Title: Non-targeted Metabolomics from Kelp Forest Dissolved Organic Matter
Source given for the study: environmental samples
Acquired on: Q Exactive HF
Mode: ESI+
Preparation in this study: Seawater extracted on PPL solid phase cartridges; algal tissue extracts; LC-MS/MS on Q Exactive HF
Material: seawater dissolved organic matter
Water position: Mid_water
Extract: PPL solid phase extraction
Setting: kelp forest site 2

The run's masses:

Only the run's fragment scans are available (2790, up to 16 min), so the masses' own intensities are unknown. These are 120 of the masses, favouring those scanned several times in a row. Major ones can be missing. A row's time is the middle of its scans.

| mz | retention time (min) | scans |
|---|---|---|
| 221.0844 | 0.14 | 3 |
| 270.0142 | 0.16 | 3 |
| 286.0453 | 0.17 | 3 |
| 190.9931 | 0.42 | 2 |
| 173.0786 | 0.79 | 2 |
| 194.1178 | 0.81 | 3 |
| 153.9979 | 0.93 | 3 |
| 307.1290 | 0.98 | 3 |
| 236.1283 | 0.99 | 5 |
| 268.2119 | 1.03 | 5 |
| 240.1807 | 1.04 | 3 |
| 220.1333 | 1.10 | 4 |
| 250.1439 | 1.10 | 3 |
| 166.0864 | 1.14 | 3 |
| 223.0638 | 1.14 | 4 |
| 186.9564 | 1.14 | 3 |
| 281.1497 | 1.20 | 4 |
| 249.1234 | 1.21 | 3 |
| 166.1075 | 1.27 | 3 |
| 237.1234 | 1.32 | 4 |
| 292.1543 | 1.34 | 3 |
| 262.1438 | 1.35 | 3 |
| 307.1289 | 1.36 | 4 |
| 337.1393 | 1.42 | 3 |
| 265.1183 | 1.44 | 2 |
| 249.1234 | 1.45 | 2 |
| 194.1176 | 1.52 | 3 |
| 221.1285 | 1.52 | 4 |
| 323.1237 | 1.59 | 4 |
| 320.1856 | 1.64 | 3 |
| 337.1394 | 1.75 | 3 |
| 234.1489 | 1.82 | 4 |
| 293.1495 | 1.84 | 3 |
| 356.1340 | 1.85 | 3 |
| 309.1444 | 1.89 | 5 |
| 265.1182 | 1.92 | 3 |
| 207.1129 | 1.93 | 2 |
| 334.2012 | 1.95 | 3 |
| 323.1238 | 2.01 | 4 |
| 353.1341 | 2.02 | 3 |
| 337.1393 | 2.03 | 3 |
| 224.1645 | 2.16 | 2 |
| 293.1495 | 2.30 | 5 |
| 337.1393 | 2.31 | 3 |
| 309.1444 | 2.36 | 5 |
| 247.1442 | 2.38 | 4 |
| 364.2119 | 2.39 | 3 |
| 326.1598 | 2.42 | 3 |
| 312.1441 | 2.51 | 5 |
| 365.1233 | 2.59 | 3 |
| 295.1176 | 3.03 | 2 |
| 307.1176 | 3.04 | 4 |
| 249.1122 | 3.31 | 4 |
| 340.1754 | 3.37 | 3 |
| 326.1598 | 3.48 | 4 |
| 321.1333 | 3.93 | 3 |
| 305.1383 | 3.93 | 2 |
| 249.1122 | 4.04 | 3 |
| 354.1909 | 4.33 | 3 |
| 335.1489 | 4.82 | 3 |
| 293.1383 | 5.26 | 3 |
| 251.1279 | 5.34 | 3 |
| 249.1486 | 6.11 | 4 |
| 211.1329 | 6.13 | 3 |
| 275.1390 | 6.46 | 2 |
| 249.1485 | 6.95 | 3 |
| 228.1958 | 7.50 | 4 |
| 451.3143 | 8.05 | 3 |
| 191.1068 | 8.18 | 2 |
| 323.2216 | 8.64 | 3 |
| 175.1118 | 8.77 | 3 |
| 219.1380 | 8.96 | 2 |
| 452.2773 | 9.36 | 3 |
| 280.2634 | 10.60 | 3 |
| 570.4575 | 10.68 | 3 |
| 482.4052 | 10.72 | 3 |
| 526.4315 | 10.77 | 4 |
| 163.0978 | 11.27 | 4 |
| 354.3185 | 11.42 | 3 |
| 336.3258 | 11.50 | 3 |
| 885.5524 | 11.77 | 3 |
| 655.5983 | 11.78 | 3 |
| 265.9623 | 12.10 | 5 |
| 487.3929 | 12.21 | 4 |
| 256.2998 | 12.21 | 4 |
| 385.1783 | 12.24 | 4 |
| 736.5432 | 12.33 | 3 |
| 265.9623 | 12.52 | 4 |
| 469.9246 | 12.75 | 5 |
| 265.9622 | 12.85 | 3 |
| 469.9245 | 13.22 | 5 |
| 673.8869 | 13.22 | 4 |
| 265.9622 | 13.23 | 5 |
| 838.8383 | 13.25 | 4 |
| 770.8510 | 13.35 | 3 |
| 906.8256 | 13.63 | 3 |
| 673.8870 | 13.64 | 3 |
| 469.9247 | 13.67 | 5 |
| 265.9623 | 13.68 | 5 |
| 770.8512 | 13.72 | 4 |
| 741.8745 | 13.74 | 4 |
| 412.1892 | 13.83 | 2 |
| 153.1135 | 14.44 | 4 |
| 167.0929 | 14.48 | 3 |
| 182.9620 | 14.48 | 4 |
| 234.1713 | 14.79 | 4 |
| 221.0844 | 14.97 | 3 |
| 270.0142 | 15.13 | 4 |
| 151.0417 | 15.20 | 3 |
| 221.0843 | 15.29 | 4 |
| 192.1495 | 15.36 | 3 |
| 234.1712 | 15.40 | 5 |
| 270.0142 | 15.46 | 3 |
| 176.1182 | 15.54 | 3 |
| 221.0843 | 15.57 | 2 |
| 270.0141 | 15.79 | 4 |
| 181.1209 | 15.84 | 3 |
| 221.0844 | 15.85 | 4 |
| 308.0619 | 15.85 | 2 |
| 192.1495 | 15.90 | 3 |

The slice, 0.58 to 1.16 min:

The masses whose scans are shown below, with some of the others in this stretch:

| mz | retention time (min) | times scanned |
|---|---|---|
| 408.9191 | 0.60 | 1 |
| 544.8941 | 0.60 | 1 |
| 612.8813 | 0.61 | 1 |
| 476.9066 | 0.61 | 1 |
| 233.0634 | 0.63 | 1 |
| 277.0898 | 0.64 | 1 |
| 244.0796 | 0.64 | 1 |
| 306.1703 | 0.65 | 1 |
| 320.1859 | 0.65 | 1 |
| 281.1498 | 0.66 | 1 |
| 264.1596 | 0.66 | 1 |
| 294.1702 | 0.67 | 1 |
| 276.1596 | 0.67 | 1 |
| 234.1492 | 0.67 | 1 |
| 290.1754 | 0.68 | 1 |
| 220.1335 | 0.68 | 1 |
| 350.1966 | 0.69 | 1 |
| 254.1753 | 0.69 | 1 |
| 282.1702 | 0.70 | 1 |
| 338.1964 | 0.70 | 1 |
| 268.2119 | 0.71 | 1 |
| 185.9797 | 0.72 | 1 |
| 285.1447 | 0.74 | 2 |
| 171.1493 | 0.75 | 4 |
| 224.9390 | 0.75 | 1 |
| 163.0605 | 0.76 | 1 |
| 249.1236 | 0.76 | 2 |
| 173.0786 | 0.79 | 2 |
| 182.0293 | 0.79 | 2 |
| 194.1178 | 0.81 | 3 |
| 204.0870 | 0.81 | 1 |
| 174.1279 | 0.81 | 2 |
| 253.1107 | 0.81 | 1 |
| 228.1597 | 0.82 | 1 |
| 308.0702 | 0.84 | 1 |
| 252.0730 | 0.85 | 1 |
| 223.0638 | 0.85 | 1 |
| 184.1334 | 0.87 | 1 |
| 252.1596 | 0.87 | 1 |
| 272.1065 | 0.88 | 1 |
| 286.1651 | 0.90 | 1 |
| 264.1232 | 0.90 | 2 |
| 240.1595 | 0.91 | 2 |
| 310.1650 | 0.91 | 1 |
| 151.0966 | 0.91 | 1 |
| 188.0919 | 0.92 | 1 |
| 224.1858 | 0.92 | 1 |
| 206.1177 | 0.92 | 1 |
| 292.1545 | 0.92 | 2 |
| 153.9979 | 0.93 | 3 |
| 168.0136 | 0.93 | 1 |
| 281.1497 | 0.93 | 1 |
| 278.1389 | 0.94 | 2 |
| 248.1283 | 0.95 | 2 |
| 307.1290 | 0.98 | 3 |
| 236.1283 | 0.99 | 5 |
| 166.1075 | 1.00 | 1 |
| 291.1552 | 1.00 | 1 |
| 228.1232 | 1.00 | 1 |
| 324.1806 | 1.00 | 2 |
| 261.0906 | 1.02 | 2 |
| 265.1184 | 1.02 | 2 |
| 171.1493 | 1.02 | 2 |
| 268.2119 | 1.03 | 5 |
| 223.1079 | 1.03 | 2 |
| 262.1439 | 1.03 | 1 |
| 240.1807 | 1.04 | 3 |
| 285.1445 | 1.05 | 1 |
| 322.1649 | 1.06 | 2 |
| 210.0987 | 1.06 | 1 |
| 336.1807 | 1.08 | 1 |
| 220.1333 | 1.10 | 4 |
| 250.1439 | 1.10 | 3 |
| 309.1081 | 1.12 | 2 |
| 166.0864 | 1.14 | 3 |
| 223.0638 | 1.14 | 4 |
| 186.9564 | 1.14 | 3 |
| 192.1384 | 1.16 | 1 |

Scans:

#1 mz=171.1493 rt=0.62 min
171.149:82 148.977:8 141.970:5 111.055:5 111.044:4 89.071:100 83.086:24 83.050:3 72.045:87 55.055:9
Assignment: Likely formula C9H18N2O ([M+H]+, ion C9H19N2O+).
Structure candidates for C9H18N2O [M+H]+, most likely first: 3-Cyclohexyl-1,1-dimethylurea, CN(C)C(=O)NC1CCCCC1 14% | none of these 86%
Fragment ions: 171.149 C9H19N2O+ precursor | 89.071 C3H9N2O+ (C6H10 lost) | 83.086 C6H11+ (C3H8N2O lost) | 72.045 C3H6NO+ (C6H13N lost) | 55.055 C4H7+ (C5H12N2O lost)

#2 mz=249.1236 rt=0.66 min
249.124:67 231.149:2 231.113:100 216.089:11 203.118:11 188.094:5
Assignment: Likely formula C13H16N2O3 ([M+H]+, ion C13H17N2O3+).
Structure candidates for C13H16N2O3 [M+H]+, most likely first: Cc1c(N)c(O)c2c(C)c3n(c2c1O)CCC3O 5% | Cc1c(CO)c2c(n1C)C(=O)C=C(N(C)C)C2=O 5% | CC1=C(N2CC2)C(=O)C(CCO)=C(N2CC2)C1=O 3% | none of these 87%
Fragment ions: 249.124 C13H17N2O3+ precursor | 231.113 C13H15N2O2+ (H2O lost) | 216.089 C12H12N2O2+• | 203.118 C12H15N2O+ (CH2O2 lost)

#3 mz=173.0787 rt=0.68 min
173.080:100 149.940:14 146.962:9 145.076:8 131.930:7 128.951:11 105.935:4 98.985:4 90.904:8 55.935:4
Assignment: No confident formula. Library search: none.

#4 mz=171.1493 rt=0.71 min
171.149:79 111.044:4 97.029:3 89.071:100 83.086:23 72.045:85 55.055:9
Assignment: Likely formula C9H18N2O ([M+H]+, ion C9H19N2O+).
Structure candidates for C9H18N2O [M+H]+, most likely first: 3-Cyclohexyl-1,1-dimethylurea, CN(C)C(=O)NC1CCCCC1 14% | none of these 86%
Fragment ions: 171.149 C9H19N2O+ precursor | 89.071 C3H9N2O+ (C6H10 lost) | 83.086 C6H11+ (C3H8N2O lost) | 72.045 C3H6NO+ (C6H13N lost) | 55.055 C4H7+ (C5H12N2O lost)

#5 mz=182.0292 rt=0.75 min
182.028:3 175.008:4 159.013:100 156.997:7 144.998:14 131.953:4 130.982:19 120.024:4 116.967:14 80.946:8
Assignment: Likely inorganic or metal-containing ion. A better scan would help confirm this.

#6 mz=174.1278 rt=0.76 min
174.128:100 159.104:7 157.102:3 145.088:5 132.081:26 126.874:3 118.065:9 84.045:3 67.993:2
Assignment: [M+H]+ of C12H15N; a weak lead is 2,2,4-Trimethyl-1,2-dihydroquinoline, CC1=CC(C)(C)Nc2ccccc21 or something close to it.
Structure candidates for C12H15N [M+H]+, most likely first: 2,2,4-Trimethyl-1,2-dihydroquinoline, CC1=CC(C)(C)Nc2ccccc21 32% | none of these 68%
Fragment ions: 174.128 C12H16N+ precursor | 159.104 C11H13N+• | 157.102 C12H13+ (NH3 lost) | 132.081 C9H10N+ (C3H6 lost) | 118.065 C8H8N+ (C4H8 lost)

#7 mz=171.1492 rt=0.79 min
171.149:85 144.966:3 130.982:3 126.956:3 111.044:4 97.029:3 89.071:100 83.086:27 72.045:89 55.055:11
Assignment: Likely formula C9H18N2O ([M+H]+, ion C9H19N2O+).
Structure candidates for C9H18N2O [M+H]+, most likely first: 3-Cyclohexyl-1,1-dimethylurea, CN(C)C(=O)NC1CCCCC1 14% | none of these 86%
Fragment ions: 171.149 C9H19N2O+ precursor | 89.071 C3H9N2O+ (C6H10 lost) | 83.086 C6H11+ (C3H8N2O lost) | 72.045 C3H6NO+ (C6H13N lost) | 55.055 C4H7+ (C5H12N2O lost)

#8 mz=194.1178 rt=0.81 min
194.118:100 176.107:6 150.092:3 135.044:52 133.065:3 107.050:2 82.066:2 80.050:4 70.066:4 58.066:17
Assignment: Tentatively (4-carboxyphenyl)methyl-trimethylazanium, C[N+](C)(C)Cc1ccc(C(=O)O)cc1 (C11H16NO2, [M]+).
Structure candidates for C11H16NO2 [M]+, most likely first: (4-carboxyphenyl)methyl-trimethylazanium, C[N+](C)(C)Cc1ccc(C(=O)O)cc1 53% | (3-carboxyphenyl)methyl-trimethylazanium, C[N+](C)(C)Cc1cccc(C(=O)O)c1 6% | none of these 41%
Fragment ions: 194.118 C11H16NO2+ precursor | 176.107 C11H14NO+ (H2O lost) | 150.092 C9H12NO+ (C2H4O lost) | 135.044 C8H7O2+ (C3H9N lost) | 133.065 C9H9O+ (C2H7NO lost) | 107.050 C7H7O+ (C4H9NO lost) | 80.050 C5H6N+ (C6H10O2 lost) | 70.066 C4H8N+ (C7H8O2 lost) | 58.066 C3H8N+ (C8H8O2 lost)

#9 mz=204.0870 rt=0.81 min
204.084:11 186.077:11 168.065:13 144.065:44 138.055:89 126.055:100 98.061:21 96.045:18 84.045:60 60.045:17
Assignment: The ion is C8H14NO5+.
Fragment ions: 186.077 C8H12NO4+ (H2O lost) | 168.065 C8H10NO3+ (2 H2O lost) | 144.065 C6H10NO3+ (C2H4O2 lost) | 138.055 C7H8NO2+ | 126.055 C6H8NO2+ (C2H6O3 lost) | 98.061 C5H8NO+ (C3H6O4 lost) | 96.045 C5H6NO+ (C3H8O4 lost) | 84.045 C4H6NO+ (C4H8O4 lost) | 60.045 C2H6NO+ (C6H8O4 lost)

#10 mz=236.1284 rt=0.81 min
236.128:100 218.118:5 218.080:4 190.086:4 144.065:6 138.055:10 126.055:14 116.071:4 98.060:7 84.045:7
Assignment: The ion is C13H18NO3+.
Fragment ions: 236.128 C13H18NO3+ precursor | 218.118 C13H16NO2+ (H2O lost) | 190.086 C11H12NO2+ (C2H6O lost) | 144.065 C6H10NO3+ (C7H8 lost) | 138.055 C7H8NO2+ (C6H10O lost) | 126.055 C6H8NO2+ (C7H10O lost) | 116.071 C5H10NO2+ (C8H8O lost) | 98.060 C5H8NO+ (C8H10O2 lost) | 84.045 C4H6NO+ (C9H12O2 lost)

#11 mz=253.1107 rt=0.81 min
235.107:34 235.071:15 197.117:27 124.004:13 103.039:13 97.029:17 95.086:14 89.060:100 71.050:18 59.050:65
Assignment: By mass alone: 103.039 C4H7O3+, 95.086 C7H11+, 89.060 C4H9O2+, 71.050 C4H7O+. No confident formula. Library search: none.

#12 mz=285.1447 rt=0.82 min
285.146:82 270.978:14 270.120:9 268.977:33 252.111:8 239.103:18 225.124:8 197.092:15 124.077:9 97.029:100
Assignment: Likely formula C13H20N2O5 ([M+H]+, ion C13H21N2O5+). Likely class: Carboxylic acids and derivatives. A better scan would help confirm this.
Structure candidates for C13H20N2O5 [M+H]+, most likely first: Palythene, CC=CNC1=C(OC)C(=NCC(=O)O)CC(O)(CO)C1 45% | none of these 55%
Fragment ions: 285.146 C13H21N2O5+ precursor | 239.103 C11H15N2O4+ (C2H6O lost) | 225.124 C11H17N2O3+ (C2H4O2 lost) | 197.092 C9H13N2O3+ (C4H8O2 lost) | 124.077 C7H10NO+ (C6H11NO4 lost) | 97.029 C5H5O2+ (C8H16N2O3 lost)

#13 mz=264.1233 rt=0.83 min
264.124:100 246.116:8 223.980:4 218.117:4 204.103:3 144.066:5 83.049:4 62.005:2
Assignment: Likely formula C14H17NO4 ([M+H]+, ion C14H18NO4+).
Structure candidates for C14H19NO5 [M+H-H2O]+, most likely first: CCN1C(=O)C2CCC3C(=O)CC(O)C(O)C3C2C1=O 11% | none of these 89%
Fragment ions: 264.124 C14H18NO4+ precursor | 218.117 C13H16NO2+ (CH2O2 lost) | 204.103 C12H14NO2+ (C2H4O2 lost) | 144.066 C6H10NO3+ (C8H8O lost) | 83.049 C5H7O+ (C9H11NO3 lost)

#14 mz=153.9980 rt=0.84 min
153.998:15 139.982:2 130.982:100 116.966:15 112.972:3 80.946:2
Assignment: Likely inorganic or metal-containing ion.

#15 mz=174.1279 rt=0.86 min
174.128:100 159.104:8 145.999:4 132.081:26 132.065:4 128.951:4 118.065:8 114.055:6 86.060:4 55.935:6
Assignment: Likely formula C12H15N ([M+H]+, ion C12H16N+).
Structure candidates for C12H15N [M+H]+, most likely first: 2,2,4-Trimethyl-1,2-dihydroquinoline, CC1=CC(C)(C)Nc2ccccc21 43% | none of these 57%
Fragment ions: 174.128 C12H16N+ precursor | 159.104 C11H13N+• | 132.081 C9H10N+ (C3H6 lost) | 118.065 C8H8N+ (C4H8 lost)

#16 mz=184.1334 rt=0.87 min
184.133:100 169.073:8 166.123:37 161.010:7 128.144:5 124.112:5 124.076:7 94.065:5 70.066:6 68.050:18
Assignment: The ion is C10H18NO2+.
Fragment ions: 184.133 C10H18NO2+ precursor | 166.123 C10H16NO+ (H2O lost) | 128.144 C8H18N+ (C2O2 lost) | 124.112 C8H14N+ (C2H4O2 lost) | 124.076 C7H10NO+ (C3H8O lost) | 94.065 C6H8N+ (C4H10O2 lost) | 70.066 C4H8N+ (C6H10O2 lost) | 68.050 C4H6N+ (C6H12O2 lost)

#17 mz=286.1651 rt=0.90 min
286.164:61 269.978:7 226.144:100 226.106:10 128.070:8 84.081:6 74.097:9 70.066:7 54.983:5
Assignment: Mass differences fit C2H4O2 to 226.144. Ranked ion formulas (unconfirmed): C14H24NO5+ 0.60. If right, neutral C14H23NO5, [M+H]+. Assuming C14H24NO5+: peaks explained: 226.144 C12H20NO3+, 128.070 C6H10NO2+, 84.081 C5H10N+, 74.097 C4H12N+, 70.066 C4H8N+. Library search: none.

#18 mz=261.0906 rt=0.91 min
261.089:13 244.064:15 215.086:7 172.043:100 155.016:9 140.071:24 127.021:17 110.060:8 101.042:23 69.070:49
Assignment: Tentative composition C10H17N2O4S+.
Fragment ions: 261.089 C10H17N2O4S+ precursor | 244.064 C10H14NO4S+ (NH3 lost) | 215.086 C9H15N2O2S+ (CH2O2 lost) | 172.043 C7H10NO2S+ (C3H7NO2 lost) | 155.016 C7H7O2S+ (C3H10N2O2 lost) | 140.071 C7H10NO2+ (C3H7NO2S lost) | 127.021 C6H7OS+ (C4H10N2O3 lost) | 110.060 C6H8NO+ (C4H9NO3S lost) | 101.042 C5H9S+ (C5H8N2O4 lost) | 69.070 C5H9+ (C5H8N2O4S lost)

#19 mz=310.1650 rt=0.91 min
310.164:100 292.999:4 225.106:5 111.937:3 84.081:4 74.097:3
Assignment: Tentative composition C16H24NO5+. Another ion of the same compound would help confirm this.

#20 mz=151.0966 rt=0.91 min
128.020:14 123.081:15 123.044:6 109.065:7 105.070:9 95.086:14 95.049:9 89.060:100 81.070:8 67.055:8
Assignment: [M+H]+ of C6H14O4, probably Triethylene glycol, OCCOCCOCCO. Likely class: Organooxygen compounds.
Structure candidates for C6H14O4 [M+H]+, most likely first: Triethylene glycol, OCCOCCOCCO 71% | none of these 29%
Fragment ions: 89.060 C4H9O2+ (piece *CCOCCO) | 67.055 C5H7+

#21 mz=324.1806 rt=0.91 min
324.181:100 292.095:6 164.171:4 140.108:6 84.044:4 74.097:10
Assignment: Tentative composition C17H26NO5+.
Fragment ions: 324.181 C17H26NO5+ precursor | 140.108 C8H14NO+ (C9H12O4 lost) | 84.044 C4H6NO+ | 74.097 C4H12N+

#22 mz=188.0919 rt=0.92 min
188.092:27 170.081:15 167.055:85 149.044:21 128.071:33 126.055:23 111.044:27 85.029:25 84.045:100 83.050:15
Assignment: The ion is C8H14NO4+. Likely class: Organooxygen compounds.
Fragment ions: 188.092 C8H14NO4+ precursor | 128.071 C6H10NO2+ (C2H4O2 lost) | 126.055 C6H8NO2+ (C2H6O2 lost) | 111.044 C6H7O2+ (C2H7NO2 lost) | 85.029 C4H5O2+ (C4H9NO2 lost) | 84.045 C4H6NO+ (C4H8O3 lost) | 83.050 C5H7O+ (C3H7NO3 lost)

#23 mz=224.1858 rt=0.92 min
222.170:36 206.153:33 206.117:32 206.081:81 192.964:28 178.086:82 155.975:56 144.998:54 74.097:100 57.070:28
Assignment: By mass alone: 74.097 C4H12N+. No confident formula. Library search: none.

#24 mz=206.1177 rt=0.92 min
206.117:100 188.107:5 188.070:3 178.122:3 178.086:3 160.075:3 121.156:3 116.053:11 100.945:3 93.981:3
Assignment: Likely formula C12H15NO2 ([M+H]+, ion C12H16NO2+).

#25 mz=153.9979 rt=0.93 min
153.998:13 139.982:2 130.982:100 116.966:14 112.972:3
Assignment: Likely inorganic or metal-containing ion.

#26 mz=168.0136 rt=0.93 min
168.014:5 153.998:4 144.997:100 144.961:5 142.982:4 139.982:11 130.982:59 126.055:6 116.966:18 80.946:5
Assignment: Likely inorganic or metal-containing ion.

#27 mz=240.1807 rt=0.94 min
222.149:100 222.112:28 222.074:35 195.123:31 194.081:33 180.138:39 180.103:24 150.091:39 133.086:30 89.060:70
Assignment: Tentative composition C10H26NO5+. The call may need more than this one scan.

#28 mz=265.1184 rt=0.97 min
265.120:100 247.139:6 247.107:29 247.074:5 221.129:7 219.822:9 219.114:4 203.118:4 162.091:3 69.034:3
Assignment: Likely formula C13H16N2O4 ([M+H]+, ion C13H17N2O4+).

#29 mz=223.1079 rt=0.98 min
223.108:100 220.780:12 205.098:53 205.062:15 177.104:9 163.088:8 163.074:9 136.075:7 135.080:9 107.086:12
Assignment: Likely formula C11H14N2O3 ([M+H]+, ion C11H15N2O3+).
Fragment ions: 223.108 C11H15N2O3+ precursor | 205.098 C11H13N2O2+ (H2O lost) | 177.104 C10H13N2O+ (CH2O2 lost) | 163.088 C9H11N2O+ (C2H4O2 lost) | 136.075 C8H10NO+ (C3H5NO2 lost) | 135.080 C9H11O+ (C2H4N2O2 lost) | 107.086 C8H11+ (C3H4N2O3 lost)

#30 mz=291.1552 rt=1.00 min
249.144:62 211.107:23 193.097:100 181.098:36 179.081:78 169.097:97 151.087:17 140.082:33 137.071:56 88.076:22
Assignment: Likely formula C12H22N2O6 ([M+H]+, ion C12H23N2O6+).
Fragment ions: 249.144 C10H21N2O5+ (C2H2O lost) | 211.107 C10H15N2O3+ | 193.097 C10H13N2O2+ | 181.098 C9H13N2O2+ | 179.081 C9H11N2O2+ | 169.097 C8H13N2O2+ (C4H10O4 lost) | 151.087 C8H11N2O+ | 137.071 C7H9N2O+ | 88.076 C4H10NO+

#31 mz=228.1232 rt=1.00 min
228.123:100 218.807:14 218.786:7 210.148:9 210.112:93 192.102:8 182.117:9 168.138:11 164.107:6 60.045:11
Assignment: The ion is C11H18NO4+.
Fragment ions: 228.123 C11H18NO4+ precursor | 210.112 C11H16NO3+ (H2O lost) | 192.102 C11H14NO2+ (2 H2O lost) | 164.107 C10H14NO+ (CH2O2 + H2O lost) | 60.045 C2H6NO+ (C9H12O3 lost)

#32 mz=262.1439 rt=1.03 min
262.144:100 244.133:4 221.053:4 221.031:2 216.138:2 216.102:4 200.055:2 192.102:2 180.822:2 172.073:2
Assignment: Tentative composition C15H20NO3+.

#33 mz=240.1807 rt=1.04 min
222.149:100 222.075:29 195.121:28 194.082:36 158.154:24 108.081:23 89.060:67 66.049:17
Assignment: No confident formula. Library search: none.

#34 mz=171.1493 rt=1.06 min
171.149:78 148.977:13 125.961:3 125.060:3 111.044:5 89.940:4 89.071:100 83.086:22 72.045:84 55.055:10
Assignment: Likely formula C9H18N2O ([M+H]+, ion C9H19N2O+).
Structure candidates for C9H18N2O [M+H]+, most likely first: 3-Cyclohexyl-1,1-dimethylurea, CN(C)C(=O)NC1CCCCC1 14% | none of these 86%
Fragment ions: 171.149 C9H19N2O+ precursor | 89.071 C3H9N2O+ (C6H10 lost) | 83.086 C6H11+ (C3H8N2O lost) | 72.045 C3H6NO+ (C6H13N lost) | 55.055 C4H7+ (C5H12N2O lost)

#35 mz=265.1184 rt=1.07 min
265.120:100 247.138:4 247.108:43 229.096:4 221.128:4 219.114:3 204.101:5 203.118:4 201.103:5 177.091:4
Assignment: Likely formula C13H16N2O4 ([M+H]+, ion C13H17N2O4+).
Fragment ions: 265.120 C13H17N2O4+ precursor | 247.108 C13H15N2O3+ (H2O lost) | 219.114 C12H15N2O2+ (CH2O2 lost) | 203.118 C12H15N2O+ (CH2O3 lost) | 201.103 C12H13N2O+ (CH2O2 + H2O lost) | 177.091 C11H13O2+ (C2H4N2O2 lost)

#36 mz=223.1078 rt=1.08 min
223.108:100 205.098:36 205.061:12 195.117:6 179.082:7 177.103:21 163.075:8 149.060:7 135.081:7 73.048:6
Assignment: Tentative composition C11H15N2O3+.
Fragment ions: 223.108 C11H15N2O3+ precursor | 205.098 C11H13N2O2+ (H2O lost) | 179.082 C9H11N2O2+ (C2H4O lost) | 177.103 C10H13N2O+ (CH2O2 lost) | 149.060 C9H9O2+ (C2H6N2O lost) | 135.081 C9H11O+ (C2H4N2O2 lost)

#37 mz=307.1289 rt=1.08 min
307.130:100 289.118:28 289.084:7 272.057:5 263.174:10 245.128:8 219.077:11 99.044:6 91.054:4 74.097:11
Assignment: Likely formula C15H18N2O5 ([M+H]+, ion C15H19N2O5+).

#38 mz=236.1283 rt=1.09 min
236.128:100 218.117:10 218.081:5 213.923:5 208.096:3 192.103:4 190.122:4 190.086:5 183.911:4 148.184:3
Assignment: The ion is C13H18NO3+.

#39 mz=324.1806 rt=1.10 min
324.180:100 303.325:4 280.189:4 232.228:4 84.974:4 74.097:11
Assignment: Tentative composition C17H26NO5+.

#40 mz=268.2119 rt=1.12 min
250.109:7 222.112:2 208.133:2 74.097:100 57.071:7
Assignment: Tentative composition C12H30NO5+.
Fragment ions: 57.071 C4H9+

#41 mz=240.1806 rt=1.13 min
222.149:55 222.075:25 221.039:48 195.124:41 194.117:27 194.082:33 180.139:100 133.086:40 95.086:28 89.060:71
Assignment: The ion is C10H26NO5+. A better scan would help confirm this.

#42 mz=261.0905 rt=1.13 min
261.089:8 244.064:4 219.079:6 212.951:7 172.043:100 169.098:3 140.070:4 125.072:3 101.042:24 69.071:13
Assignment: Likely formula C10H16N2O4S ([M+H]+, ion C10H17N2O4S+). Likely class: Carboxylic acids and derivatives.
Fragment ions: 261.089 C10H17N2O4S+ precursor | 244.064 C10H14NO4S+ (NH3 lost) | 172.043 C7H10NO2S+ (C3H7NO2 lost) | 101.042 C5H9S+ (C5H8N2O4 lost) | 69.071 C5H9+ (C5H8N2O4S lost)

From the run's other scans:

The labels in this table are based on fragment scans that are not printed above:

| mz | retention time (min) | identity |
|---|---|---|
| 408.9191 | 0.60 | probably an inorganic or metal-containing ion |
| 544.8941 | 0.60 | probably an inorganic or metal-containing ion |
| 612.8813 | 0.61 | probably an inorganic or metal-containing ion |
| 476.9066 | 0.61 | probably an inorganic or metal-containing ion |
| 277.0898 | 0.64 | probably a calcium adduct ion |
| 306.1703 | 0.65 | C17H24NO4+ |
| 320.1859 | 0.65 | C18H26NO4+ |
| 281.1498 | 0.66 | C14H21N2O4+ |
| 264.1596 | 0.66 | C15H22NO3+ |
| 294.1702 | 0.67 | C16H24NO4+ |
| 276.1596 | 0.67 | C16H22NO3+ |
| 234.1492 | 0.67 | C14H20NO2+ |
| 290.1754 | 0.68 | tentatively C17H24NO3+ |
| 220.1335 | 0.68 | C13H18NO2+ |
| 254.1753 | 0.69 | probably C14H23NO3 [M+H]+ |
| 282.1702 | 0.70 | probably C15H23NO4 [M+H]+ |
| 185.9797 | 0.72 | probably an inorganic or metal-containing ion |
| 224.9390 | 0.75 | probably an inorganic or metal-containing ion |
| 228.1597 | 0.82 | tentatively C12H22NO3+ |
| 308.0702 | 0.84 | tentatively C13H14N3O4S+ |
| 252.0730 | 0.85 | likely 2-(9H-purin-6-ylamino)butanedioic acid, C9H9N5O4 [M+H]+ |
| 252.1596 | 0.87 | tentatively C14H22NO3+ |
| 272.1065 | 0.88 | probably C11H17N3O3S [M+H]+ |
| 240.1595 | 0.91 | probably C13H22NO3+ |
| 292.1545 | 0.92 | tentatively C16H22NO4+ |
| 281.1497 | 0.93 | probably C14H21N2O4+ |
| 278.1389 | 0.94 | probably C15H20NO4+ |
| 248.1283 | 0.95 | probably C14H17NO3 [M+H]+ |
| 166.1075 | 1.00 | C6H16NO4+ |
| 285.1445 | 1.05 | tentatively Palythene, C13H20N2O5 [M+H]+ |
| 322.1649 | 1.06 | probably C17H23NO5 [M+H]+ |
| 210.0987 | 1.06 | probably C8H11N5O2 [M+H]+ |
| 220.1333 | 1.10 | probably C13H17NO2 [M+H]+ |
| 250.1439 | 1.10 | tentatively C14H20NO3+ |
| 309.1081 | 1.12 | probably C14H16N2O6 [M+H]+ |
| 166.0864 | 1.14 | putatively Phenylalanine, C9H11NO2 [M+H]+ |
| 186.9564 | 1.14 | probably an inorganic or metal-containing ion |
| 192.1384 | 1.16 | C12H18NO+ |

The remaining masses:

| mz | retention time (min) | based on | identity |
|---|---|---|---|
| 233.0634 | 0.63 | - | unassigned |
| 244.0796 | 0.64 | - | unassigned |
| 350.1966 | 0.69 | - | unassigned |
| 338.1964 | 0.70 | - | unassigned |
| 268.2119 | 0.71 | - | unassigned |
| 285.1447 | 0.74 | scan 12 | probably C13H20N2O5 [M+H]+ |
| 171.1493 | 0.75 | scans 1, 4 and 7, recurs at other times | probably C9H18N2O [M+H]+ (perhaps background, or a peak's tail) |
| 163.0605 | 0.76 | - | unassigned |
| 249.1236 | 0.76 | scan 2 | probably C13H16N2O3 [M+H]+ |
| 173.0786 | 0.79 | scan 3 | unassigned |
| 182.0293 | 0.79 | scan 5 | probably an inorganic or metal-containing ion |
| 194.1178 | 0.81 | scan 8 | tentatively (4-carboxyphenyl)methyl-trimethylazanium, C11H16NO2 [M]+, usually a lab contaminant |
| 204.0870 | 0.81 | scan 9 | C8H14NO5+ |
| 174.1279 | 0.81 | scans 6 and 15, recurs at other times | tentatively 2,2,4-Trimethyl-1,2-dihydroquinoline or an isomer, C12H15N [M+H]+, usually a lab contaminant (perhaps background, or a peak's tail) |
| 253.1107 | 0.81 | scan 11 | unassigned |
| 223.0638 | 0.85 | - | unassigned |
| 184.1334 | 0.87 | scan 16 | C10H18NO2+ |
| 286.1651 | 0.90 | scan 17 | unassigned |
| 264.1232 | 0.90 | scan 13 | probably C14H17NO4 [M+H]+ |
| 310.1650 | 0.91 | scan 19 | tentatively C16H24NO5+ |
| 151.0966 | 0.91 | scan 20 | likely Triethylene glycol, C6H14O4 [M+H]+, usually a lab contaminant |
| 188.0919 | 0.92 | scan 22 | C8H14NO4+ |
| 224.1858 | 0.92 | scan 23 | unassigned |
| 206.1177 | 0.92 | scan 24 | probably C12H15NO2 [M+H]+ |
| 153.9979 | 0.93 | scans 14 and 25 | probably an inorganic or metal-containing ion |
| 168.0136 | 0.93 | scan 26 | probably an inorganic or metal-containing ion |
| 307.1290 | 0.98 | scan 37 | probably C15H18N2O5 [M+H]+ |
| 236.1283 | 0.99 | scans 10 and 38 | C13H18NO3+ |
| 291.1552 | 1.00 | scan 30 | probably C12H22N2O6 [M+H]+ |
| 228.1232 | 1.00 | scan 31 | C11H18NO4+ |
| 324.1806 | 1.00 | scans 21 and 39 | tentatively C17H26NO5+ |
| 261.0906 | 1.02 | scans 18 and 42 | probably C10H16N2O4S [M+H]+ |
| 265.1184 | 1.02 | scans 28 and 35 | probably C13H16N2O4 [M+H]+ |
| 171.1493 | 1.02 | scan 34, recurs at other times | probably C9H18N2O [M+H]+ (perhaps background, or a peak's tail) |
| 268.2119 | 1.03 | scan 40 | tentatively C12H30NO5+ |
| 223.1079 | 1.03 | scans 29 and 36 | probably C11H14N2O3 [M+H]+ |
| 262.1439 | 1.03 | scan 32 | tentatively C15H20NO3+ |
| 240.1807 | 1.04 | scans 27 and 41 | tentatively C10H26NO5+ |
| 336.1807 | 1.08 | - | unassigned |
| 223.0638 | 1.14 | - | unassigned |